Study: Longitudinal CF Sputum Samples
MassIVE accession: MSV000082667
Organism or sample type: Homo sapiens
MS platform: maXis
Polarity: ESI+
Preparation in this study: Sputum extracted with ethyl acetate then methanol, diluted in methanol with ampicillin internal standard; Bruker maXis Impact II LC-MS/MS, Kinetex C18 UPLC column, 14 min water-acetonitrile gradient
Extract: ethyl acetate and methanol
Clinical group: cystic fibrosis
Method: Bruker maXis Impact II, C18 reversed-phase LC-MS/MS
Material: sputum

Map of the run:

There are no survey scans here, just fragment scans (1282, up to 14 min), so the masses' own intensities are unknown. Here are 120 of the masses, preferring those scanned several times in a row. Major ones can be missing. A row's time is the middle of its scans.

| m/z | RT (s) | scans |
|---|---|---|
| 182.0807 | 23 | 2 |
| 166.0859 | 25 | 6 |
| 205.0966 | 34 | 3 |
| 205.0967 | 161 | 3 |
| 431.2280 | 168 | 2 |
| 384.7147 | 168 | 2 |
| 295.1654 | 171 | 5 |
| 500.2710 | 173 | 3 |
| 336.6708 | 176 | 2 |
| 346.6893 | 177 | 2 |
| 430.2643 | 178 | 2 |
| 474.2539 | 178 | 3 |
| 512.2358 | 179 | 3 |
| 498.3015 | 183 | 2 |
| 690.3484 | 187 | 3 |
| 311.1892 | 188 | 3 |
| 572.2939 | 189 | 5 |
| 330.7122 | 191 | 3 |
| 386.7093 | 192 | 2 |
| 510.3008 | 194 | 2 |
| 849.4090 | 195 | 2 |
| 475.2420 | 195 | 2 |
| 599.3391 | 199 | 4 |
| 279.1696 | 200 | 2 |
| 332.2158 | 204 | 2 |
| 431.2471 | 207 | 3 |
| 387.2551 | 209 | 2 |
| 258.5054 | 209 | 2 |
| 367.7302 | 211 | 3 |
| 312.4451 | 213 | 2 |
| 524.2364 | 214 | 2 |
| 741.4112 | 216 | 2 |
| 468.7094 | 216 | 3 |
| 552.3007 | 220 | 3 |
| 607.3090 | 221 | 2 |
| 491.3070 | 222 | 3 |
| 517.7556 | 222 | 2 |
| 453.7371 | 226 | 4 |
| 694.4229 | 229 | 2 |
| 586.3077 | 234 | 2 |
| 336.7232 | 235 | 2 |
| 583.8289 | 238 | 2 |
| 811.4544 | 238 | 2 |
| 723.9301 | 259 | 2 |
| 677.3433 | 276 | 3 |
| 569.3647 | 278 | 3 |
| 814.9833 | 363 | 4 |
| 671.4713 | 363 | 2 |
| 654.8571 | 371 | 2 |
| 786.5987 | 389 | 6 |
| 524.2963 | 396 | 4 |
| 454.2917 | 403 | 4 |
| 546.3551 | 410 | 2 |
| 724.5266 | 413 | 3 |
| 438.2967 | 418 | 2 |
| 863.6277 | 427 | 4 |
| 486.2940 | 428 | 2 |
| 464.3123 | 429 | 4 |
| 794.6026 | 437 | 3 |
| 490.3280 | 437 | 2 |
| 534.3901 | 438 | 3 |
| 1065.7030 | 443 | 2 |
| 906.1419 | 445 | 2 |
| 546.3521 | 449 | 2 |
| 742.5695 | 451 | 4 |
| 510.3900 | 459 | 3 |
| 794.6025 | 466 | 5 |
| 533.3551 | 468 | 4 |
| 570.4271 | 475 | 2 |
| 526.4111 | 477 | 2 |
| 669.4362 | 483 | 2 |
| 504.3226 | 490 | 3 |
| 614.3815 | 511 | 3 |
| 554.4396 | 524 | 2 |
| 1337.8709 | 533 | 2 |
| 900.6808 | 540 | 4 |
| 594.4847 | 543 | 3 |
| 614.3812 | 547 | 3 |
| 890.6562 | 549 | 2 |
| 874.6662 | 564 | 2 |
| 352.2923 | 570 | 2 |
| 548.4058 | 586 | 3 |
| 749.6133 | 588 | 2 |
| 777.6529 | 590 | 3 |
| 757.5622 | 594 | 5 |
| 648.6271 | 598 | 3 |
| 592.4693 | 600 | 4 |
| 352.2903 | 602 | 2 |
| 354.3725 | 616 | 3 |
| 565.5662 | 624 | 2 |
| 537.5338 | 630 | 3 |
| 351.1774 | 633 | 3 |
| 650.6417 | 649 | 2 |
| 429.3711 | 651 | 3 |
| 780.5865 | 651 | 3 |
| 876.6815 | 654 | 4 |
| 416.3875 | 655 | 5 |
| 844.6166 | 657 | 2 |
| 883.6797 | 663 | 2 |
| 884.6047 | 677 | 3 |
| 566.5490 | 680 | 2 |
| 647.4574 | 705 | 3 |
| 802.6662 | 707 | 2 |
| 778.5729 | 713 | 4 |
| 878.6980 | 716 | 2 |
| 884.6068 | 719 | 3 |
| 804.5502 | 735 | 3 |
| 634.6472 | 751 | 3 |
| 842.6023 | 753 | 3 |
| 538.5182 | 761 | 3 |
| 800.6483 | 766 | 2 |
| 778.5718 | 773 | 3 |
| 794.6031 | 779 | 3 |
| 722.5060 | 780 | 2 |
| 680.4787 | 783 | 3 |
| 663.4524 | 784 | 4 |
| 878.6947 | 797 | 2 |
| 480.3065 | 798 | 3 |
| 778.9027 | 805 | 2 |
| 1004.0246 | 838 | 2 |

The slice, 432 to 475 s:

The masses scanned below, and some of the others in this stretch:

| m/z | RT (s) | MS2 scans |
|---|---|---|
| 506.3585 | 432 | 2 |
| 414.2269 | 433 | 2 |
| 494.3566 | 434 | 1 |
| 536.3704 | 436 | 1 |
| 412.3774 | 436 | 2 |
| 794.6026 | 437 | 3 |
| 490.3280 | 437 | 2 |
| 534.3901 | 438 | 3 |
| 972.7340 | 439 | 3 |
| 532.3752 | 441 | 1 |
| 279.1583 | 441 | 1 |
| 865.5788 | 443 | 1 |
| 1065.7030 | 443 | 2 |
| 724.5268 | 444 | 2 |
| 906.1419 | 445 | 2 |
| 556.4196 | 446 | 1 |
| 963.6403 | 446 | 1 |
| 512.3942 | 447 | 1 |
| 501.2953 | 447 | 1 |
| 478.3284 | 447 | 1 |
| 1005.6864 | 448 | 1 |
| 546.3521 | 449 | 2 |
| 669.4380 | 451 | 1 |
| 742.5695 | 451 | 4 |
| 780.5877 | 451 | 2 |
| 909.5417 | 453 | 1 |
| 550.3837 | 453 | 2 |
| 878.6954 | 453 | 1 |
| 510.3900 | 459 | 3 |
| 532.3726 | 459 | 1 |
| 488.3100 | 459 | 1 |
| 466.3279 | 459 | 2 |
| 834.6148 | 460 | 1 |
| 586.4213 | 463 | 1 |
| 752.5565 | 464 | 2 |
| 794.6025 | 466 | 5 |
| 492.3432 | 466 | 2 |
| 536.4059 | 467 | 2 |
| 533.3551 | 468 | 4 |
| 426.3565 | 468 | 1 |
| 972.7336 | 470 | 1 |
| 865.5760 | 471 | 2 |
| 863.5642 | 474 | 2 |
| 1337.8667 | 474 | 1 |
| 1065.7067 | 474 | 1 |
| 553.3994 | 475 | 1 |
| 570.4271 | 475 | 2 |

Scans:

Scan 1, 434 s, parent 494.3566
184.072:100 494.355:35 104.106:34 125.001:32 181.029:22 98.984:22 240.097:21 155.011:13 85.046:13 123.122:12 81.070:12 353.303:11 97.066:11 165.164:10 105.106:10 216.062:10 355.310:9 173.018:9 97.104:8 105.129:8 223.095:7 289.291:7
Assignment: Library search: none. No confident formula. By mass alone: 165.164 C12H21+, 104.106 C5H14NO+, 81.070 C6H9+.

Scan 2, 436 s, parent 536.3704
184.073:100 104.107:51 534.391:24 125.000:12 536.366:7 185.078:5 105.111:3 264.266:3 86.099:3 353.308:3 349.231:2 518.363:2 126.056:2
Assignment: Lipid: LPC 19:1 (C27H54NO7P, [M+H]+).
Peaks: 104.107: C5H14NO+; 125.000: C2H6O4P+; 536.366: precursor

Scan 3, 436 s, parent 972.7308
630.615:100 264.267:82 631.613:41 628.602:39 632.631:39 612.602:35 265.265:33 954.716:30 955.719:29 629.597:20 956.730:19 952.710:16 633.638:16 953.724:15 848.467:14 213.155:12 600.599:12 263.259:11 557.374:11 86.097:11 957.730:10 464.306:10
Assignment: The ion is C54H102NO13+.

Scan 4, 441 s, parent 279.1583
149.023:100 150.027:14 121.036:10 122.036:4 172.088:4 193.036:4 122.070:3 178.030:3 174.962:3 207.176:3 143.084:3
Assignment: C16H23O4+; most likely C16H22O4 as [M+H]+. No structure assigned. Confidence 0.96.
Possible structures for C16H22O4 [M+H]+ (probability): Diisobutyl phthalate, CC(C)COC(=O)c1ccccc1C(=O)OCC(C)C, p=0.20; Dibutyl phthalate, CCCCOC(=O)c1ccccc1C(=O)OCCCC, p=0.05; other, p=0.75
Peaks: 149.023: C8H5O3+

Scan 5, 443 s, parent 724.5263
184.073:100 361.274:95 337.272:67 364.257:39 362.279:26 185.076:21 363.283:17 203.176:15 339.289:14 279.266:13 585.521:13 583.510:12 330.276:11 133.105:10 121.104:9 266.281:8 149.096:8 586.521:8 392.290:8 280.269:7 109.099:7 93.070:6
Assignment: The ion is C41H75NO7P+. Confidence 0.94.
Peaks: 93.070: C7H9+; 149.096: C10H13O+; 337.272: C21H37O3+; 339.289: C21H39O3+; 361.274: C23H37O3+; 585.521: C39H69O3+; 586.521: C38H68NO3+

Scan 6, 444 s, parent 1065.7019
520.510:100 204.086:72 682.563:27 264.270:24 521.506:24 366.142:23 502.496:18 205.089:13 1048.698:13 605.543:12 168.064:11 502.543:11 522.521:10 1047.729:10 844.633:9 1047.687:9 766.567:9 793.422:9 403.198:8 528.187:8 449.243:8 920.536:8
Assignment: C54H101N2O18+; most likely C54H100N2O18 as [M+H]+. No structure assigned.

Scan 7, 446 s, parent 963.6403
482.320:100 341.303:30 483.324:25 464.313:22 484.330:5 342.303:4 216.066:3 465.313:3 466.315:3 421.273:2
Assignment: The ion is C46H97N2O14P2+. Confidence 0.95.
Peaks: 464.313: C23H47NO6P+

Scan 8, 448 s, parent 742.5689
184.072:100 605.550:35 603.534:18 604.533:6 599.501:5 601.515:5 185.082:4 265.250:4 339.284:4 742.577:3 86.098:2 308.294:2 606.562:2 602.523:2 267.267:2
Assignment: ether phosphatidylcholine; PC O-34:3; C42H80NO7P; [M+H]+. Only the total of carbons and double bonds is known.
Peaks: 599.501: C39H67O4+; 603.534: C39H71O4+; 605.550: C39H73O4+; 742.577: precursor

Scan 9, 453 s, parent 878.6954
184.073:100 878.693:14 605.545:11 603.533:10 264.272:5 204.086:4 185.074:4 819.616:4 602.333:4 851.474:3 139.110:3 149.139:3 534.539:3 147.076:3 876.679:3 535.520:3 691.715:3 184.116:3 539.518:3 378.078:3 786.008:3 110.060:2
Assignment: [M+H]+ of PC O-44:5, C52H96NO7P (rule-based lipid annotation). Sum composition; the individual chains are not resolved.
Peaks: 603.533: C39H71O4+; 878.693: precursor

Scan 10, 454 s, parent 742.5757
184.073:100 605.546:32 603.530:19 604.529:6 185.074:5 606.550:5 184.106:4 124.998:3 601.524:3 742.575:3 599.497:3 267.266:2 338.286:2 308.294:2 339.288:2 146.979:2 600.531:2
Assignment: C42H81NO7P+; most likely C42H80NO7P as [M+H]+. No structure assigned. This scan alone may not settle the call. Confidence 0.78.
Peaks: 604.529: C38H70NO4+; 742.575: precursor

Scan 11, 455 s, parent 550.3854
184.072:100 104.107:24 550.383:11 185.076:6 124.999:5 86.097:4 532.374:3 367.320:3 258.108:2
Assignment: Lipid: LPC 20:1 (C28H56NO7P, [M+H]+). Double-bond position and branching are not determined.
Peaks: 104.107: C5H14NO+; 124.999: C2H6O4P+; 550.383: precursor

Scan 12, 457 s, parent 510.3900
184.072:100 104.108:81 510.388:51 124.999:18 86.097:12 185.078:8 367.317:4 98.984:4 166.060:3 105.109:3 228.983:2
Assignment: LPC O-18:0, C26H56NO6P, [M+H]+ (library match).
Peaks: 86.097: C5H12N+; 104.108: C5H14NO+; 124.999: C2H6O4P+

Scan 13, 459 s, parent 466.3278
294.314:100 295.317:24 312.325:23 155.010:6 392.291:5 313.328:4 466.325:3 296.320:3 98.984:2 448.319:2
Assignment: C23H49NO6P+; most likely C23H48NO6P as [M+H]+. No structure assigned. Confidence 0.98.
Possible structures for C23H48NO6P [M+H]+ (probability): CCCCCCCCC=CCCCCCCCCNCCOP(=O)(O)OCC(O)CO (in silico), p=0.09; other, p=0.91
Peaks: 155.010: C3H8O5P+; 294.314: C20H40N+; 312.325: C20H42NO+; 392.291: C20H43NO4P+ loss of C3H6O2; 466.325: precursor

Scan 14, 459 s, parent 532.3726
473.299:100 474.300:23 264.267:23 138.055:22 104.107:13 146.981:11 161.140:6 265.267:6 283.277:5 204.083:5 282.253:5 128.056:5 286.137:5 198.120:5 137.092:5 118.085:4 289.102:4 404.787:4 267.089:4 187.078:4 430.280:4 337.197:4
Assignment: Elutes with scan 12, and together they fit one molecule, C26H56NO6P, as [M+H]+ there and [M+Na]+ here. A weak lead: LPC O-18:0, C26H56NO6P, [M+Na]+. Confidence 0.58.
Peaks: 104.107: C5H14NO+; 138.055: C7H8NO2+; 146.981: C2H5NaO4P+; 264.267: C16H35NNa+; 473.299: C23H47NaO6P+ loss of C3H9N

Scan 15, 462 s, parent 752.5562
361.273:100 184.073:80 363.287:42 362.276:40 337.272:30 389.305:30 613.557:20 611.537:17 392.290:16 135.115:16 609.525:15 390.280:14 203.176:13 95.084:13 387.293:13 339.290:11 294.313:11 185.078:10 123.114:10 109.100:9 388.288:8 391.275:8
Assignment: The ion is C43H79NO7P+. Confidence 0.99. Likely class: Glycerophospholipids.
Peaks: 109.100: C8H13+; 339.290: C21H39O3+; 361.273: C23H37O3+; 387.293: C28H37N+•; 389.305: C25H41O3+; 390.280: C27H36NO+; 609.525: C41H69O3+; 611.537: C41H71O3+; 613.557: C41H73O3+

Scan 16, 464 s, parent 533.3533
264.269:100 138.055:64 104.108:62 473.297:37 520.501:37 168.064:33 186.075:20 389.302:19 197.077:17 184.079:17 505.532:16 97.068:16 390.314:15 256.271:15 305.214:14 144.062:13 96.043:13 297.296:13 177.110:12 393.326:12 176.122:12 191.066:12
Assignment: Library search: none. No confident formula. By mass alone: 138.055 C7H8NO2+.

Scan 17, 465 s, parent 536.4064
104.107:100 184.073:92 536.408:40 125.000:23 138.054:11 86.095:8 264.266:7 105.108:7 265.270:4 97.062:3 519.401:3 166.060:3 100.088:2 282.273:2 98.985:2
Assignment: A weak lead: LPC O-20:1, C28H58NO6P, [M+H]+. Confidence 0.92.
Peaks: 104.107: C5H14NO+; 125.000: C2H6O4P+; 138.054: C7H8NO2+; 536.408: precursor

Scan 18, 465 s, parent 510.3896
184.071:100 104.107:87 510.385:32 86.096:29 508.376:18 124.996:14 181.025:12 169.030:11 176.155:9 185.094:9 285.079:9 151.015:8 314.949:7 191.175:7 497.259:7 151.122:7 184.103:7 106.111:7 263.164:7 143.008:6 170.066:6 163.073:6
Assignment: The ion is C26H57NO6P+.

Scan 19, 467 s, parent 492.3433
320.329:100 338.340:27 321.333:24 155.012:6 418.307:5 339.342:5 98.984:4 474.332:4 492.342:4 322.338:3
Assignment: The ion is C25H51NO6P+.

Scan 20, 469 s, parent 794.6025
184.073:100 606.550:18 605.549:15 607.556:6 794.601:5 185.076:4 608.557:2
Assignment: Best ion formula, uncertain: C44H86NNaO7P+. Another ion of the same compound would help confirm this. Confidence 0.63.

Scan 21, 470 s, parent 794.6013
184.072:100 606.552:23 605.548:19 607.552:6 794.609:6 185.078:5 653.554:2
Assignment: Best ion formula, uncertain: C44H86NNaO7P+. Another ion of the same compound would help confirm this. Confidence 0.70.

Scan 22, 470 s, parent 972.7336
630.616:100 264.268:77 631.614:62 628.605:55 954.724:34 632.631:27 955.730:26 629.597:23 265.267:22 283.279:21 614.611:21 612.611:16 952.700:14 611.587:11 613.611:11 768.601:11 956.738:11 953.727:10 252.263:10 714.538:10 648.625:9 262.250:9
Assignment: C54H102NO13+; most likely C54H101NO13 as [M+H]+. No structure assigned. Confidence 0.95.
Peaks: 264.268: C18H34N+; 613.611: C39H81O4+; 628.605: C42H78NO2+; 630.616: C42H80NO2+; 632.631: C42H82NO2+; 648.625: C42H82NO3+; 714.538: C36H76NO12+; 954.724: C54H100NO12+ loss of H2O; 955.730: C54H101NO12+•

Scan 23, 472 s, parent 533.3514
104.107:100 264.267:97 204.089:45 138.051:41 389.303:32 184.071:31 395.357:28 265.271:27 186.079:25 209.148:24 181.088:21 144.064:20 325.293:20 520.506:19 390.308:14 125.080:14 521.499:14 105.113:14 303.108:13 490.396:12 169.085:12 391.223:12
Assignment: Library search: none. No confident formula. By mass alone: 104.107 C5H14NO+.

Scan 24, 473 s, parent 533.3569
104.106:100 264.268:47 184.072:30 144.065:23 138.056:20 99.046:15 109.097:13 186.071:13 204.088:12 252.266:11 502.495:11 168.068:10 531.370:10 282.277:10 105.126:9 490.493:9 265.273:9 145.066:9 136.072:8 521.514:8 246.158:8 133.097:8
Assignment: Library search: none. No confident formula. By mass alone: 144.065 C6H10NO3+, 133.097 C5H13N2O2+.

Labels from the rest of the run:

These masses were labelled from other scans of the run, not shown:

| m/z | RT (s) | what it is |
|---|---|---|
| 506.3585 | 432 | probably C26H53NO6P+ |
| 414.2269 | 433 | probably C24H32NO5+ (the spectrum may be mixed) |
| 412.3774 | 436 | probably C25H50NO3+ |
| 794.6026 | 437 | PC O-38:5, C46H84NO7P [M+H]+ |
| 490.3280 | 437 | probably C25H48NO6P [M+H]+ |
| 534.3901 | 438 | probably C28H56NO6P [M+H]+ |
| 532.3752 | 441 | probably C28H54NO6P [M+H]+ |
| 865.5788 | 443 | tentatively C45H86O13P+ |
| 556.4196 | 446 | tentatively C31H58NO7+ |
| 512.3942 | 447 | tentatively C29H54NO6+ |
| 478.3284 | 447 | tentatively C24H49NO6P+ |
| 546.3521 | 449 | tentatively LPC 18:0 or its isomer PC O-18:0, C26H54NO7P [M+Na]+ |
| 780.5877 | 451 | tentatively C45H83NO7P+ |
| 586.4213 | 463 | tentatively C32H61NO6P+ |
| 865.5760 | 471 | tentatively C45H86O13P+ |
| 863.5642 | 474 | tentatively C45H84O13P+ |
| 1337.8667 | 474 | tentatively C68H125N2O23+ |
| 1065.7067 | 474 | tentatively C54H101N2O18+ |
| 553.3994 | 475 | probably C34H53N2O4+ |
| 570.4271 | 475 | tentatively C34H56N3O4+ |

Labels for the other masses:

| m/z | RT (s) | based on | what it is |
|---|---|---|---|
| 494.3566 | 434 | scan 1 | not assigned |
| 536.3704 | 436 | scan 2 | LPC 19:1, C27H54NO7P [M+H]+ |
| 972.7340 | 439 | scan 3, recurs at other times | probably C54H102NO13+ (perhaps background, or a peak's tail) |
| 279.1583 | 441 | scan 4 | probably C16H22O4 [M+H]+ |
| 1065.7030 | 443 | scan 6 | probably C54H100N2O18 [M+H]+ |
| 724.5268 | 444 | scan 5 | C41H75NO7P+ |
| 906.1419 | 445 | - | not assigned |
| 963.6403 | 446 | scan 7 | C46H97N2O14P2+ |
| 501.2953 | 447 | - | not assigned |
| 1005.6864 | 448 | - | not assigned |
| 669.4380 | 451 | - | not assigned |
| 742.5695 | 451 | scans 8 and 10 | PC O-34:3, C42H80NO7P [M+H]+ |
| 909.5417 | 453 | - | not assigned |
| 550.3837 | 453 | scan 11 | LPC 20:1, C28H56NO7P [M+H]+ |
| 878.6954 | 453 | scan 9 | PC O-44:5, C52H96NO7P [M+H]+ |
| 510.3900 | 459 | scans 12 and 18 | putatively LPC O-18:0, C26H56NO6P [M+H]+ |
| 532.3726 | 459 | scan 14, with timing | probably [M+Na]+ of the molecule that gives 510.3900 (putatively LPC O-18:0) |
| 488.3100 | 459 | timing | probably [M+Na]+ of the molecule that gives 466.3279 (C23H48NO6P) |
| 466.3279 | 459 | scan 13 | probably C23H48NO6P [M+H]+ |
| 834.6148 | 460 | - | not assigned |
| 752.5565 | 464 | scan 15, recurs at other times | C43H79NO7P+ (perhaps background, or a peak's tail) |
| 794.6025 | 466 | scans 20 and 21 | tentatively C44H86NNaO7P+ |
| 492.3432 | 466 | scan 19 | probably C25H51NO6P+ |
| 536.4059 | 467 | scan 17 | tentatively LPC O-20:1, C28H58NO6P [M+H]+ |
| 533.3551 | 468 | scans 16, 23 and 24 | not assigned |
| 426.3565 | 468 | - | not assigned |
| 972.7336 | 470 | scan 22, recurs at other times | probably C54H101NO13 [M+H]+ (perhaps background, or a peak's tail) |

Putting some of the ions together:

- At 459 s, 2 masses probably come from one molecule, putatively LPC O-18:0 (C26H56NO6P): 510.3900 [M+H]+ and 532.3726 [M+Na]+.
- At 459 s, 2 masses probably come from one molecule, C23H48NO6P: 466.3279 [M+H]+ and 488.3100 [M+Na]+.